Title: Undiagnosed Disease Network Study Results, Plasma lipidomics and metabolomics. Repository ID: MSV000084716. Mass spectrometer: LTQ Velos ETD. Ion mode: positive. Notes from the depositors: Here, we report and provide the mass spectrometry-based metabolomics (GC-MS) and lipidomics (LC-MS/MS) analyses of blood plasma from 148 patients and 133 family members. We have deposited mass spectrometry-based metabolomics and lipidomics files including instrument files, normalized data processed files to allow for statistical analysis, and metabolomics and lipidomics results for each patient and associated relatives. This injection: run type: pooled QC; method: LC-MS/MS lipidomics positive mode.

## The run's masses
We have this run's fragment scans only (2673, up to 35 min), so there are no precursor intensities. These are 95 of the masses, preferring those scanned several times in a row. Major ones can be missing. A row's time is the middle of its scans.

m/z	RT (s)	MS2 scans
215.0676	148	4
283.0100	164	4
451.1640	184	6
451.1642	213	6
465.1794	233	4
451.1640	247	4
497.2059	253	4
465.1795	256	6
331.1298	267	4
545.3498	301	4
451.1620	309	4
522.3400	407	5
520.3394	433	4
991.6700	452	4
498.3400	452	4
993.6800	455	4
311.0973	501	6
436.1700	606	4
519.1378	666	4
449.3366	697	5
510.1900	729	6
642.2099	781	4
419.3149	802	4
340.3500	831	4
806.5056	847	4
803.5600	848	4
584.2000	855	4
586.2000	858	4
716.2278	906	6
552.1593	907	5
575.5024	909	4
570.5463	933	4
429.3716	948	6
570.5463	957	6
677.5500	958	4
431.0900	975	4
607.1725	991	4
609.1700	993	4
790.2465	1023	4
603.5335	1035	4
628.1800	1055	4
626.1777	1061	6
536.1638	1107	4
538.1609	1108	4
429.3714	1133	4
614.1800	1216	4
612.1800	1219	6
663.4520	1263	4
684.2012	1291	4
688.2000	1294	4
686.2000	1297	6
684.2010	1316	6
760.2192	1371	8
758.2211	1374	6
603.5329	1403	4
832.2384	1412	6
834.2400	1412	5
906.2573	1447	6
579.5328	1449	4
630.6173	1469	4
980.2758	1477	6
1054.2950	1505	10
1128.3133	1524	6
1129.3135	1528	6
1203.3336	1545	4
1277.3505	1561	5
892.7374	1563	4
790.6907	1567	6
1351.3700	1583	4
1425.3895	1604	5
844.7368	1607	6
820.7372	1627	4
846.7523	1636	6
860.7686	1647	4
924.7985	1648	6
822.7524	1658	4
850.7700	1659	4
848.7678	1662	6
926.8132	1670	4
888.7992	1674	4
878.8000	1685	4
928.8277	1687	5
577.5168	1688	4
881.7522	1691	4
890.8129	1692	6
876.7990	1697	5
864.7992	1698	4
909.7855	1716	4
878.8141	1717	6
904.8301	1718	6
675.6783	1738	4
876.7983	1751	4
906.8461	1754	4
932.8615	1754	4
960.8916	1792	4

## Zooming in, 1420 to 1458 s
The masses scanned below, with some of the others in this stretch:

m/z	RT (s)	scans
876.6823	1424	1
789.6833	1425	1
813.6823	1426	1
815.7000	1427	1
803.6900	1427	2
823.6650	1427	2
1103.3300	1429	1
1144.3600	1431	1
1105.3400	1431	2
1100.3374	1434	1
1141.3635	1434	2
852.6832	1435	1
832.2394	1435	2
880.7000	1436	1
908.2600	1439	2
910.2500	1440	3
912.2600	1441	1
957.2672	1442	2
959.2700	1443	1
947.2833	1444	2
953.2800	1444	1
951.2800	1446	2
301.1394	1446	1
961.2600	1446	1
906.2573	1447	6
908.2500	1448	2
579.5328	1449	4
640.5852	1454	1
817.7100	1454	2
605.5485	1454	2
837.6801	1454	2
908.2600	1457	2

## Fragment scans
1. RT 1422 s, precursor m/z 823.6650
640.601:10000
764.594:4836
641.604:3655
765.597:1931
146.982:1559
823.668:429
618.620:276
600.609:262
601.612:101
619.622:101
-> Mass differences fit C3H9N to 764.594. C46H93N2NaO6P+; most likely C46H93N2O6P as [M+Na]+. No structure assigned. Confidence 0.89. Class: Sphingolipids.

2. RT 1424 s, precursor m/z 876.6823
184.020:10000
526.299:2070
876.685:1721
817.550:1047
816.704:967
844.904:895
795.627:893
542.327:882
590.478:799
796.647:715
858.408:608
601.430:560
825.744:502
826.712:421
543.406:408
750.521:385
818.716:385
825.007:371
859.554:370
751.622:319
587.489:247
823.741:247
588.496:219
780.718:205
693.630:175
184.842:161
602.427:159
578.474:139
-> Tentative composition C52H95NO7P+. A better scan would help confirm this. Some main peaks are unassigned, so the spectrum may be mixed.

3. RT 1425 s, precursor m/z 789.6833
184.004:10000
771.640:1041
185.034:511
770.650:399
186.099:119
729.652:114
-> Tentative composition C45H94N2O6P+. A better scan would help confirm this.

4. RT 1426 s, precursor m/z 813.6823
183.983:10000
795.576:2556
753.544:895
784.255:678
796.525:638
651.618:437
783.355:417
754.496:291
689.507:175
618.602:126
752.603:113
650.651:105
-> Tentative composition C47H94N2O6P+. A better scan would help confirm this. Some main peaks are unassigned, so the spectrum may be mixed.

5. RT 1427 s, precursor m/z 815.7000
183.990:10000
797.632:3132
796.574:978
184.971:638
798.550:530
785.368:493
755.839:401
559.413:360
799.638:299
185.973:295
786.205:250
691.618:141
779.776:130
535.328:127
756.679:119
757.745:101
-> Tentative composition C47H96N2O6P+. A better scan would help confirm this.

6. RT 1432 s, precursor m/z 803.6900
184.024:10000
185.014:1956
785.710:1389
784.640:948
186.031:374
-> Tentative composition C46H94N2O6P+. What was isolated is the M+2 isotope of that ion.

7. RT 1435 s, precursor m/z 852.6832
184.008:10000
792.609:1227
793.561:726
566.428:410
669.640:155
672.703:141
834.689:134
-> Tentative composition C50H95NO7P+. A better scan would help confirm this. Confidence 0.79.

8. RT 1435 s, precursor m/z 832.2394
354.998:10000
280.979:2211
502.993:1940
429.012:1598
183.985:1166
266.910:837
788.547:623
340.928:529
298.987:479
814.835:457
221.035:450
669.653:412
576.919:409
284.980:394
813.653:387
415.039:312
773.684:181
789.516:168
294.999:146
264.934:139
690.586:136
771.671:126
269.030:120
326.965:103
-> Reads as siloxane background ion. A better scan would help confirm this. Confidence 0.93.

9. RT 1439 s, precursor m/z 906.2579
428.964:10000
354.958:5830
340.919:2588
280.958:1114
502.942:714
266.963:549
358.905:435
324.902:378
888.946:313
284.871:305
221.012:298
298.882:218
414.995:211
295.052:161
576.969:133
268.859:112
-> Reads as siloxane background ion. A better scan would help confirm this. Confidence 0.93.

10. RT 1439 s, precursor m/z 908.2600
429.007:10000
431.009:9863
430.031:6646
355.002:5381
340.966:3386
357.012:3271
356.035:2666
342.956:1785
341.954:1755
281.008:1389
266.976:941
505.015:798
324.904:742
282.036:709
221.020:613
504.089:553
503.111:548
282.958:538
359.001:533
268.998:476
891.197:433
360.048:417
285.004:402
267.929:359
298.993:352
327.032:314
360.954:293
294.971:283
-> Reads as siloxane background ion. A better scan would help confirm this. Confidence 0.93.

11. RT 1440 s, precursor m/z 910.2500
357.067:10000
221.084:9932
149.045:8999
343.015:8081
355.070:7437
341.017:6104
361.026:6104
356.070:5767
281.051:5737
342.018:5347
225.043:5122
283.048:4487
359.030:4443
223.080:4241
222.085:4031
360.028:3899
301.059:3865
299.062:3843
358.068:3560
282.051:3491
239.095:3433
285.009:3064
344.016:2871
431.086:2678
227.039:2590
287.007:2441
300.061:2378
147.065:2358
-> Fragments with one fitting formula: 149.045 C5H9O5+, 147.065 C6H11O4+. No confident formula. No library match.

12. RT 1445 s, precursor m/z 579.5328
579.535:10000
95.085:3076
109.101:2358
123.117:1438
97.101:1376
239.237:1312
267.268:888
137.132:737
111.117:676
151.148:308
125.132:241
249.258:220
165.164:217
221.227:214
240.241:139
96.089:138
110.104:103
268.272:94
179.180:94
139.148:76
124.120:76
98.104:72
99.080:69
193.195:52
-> Tentative composition C37H71O4+.

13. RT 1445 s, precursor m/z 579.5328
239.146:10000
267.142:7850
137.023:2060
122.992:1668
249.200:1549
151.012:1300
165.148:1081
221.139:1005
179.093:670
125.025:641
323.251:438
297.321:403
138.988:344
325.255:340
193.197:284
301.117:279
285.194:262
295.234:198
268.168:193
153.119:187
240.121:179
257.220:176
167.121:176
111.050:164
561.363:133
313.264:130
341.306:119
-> Ion formula C37H71O4+; adduct and structure open. A better scan would help confirm this. Some main peaks are unassigned, so the spectrum may be mixed.

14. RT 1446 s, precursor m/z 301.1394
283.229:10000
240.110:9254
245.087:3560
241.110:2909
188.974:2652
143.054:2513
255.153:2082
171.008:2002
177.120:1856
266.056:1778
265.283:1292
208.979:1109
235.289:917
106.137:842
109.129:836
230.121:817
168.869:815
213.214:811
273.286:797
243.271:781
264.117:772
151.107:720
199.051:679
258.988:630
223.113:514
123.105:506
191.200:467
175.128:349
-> Tentative composition C16H22NaO4+. Another ion of the same compound would help confirm this.

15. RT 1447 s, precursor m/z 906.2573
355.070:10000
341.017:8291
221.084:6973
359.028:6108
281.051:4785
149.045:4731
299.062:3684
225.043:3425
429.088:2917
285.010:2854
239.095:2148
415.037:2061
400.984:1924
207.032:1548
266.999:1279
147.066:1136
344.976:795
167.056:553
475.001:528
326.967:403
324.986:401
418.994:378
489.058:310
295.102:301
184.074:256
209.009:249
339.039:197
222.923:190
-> Fragments with one fitting formula: 167.056 C6H7N4O2+, 149.045 C5H9O5+. No confident formula. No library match.

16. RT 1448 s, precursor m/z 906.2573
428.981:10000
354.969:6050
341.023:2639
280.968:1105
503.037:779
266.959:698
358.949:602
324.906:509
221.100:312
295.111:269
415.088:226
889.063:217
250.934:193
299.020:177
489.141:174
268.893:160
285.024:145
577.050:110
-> Reads as siloxane background ion. A better scan would help confirm this. Confidence 0.93.

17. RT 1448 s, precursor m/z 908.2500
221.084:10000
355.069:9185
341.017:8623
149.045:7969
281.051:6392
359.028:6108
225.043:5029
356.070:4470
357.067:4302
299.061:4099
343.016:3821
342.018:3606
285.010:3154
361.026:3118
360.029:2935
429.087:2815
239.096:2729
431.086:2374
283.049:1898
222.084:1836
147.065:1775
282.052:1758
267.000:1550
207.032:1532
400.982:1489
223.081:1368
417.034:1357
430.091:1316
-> Fragments with one fitting formula: 149.045 C5H9O5+, 147.065 C6H11O4+. No confident formula. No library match.

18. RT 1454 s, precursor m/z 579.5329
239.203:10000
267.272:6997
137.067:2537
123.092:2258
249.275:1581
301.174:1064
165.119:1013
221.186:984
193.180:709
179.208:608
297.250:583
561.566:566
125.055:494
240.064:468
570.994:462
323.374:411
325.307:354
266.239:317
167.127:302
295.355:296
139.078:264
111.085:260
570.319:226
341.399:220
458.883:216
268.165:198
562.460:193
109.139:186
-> Ion formula C37H71O4+; adduct and structure open. A better scan would help confirm this. Some main peaks are unassigned, so the spectrum may be mixed.

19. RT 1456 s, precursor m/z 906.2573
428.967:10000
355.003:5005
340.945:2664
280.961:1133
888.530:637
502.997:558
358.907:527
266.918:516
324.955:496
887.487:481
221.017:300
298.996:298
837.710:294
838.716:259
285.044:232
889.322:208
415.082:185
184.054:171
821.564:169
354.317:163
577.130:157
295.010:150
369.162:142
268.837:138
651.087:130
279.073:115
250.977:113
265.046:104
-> Reads as siloxane background ion. A better scan would help confirm this. Confidence 0.93.

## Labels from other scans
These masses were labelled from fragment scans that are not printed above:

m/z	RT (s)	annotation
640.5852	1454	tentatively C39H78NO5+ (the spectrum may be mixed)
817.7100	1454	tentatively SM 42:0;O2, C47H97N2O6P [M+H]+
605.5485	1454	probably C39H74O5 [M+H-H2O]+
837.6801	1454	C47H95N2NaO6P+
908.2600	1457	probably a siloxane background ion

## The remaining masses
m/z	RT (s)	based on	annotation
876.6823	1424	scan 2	tentatively C52H95NO7P+ (the spectrum may be mixed)
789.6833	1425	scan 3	tentatively C45H94N2O6P+
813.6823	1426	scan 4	tentatively C47H94N2O6P+ (the spectrum may be mixed)
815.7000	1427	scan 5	tentatively C47H96N2O6P+
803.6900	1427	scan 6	perhaps an isotope peak of C46H94N2O6P+
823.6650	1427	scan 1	probably C46H93N2O6P [M+Na]+
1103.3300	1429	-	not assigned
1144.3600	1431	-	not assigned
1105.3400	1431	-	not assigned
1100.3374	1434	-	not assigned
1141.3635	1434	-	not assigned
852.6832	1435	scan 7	tentatively C50H95NO7P+
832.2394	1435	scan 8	probably a siloxane background ion
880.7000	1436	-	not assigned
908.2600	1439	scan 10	probably a siloxane background ion
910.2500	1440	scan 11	not assigned
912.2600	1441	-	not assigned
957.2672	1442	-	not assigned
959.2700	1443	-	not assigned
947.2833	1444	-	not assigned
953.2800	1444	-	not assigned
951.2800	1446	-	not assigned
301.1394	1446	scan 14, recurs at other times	tentatively C16H22NaO4+ (perhaps background, or a peak's tail)
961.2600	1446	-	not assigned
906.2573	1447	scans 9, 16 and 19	probably a siloxane background ion
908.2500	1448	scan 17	not assigned
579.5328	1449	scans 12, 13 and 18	tentatively C37H71O4+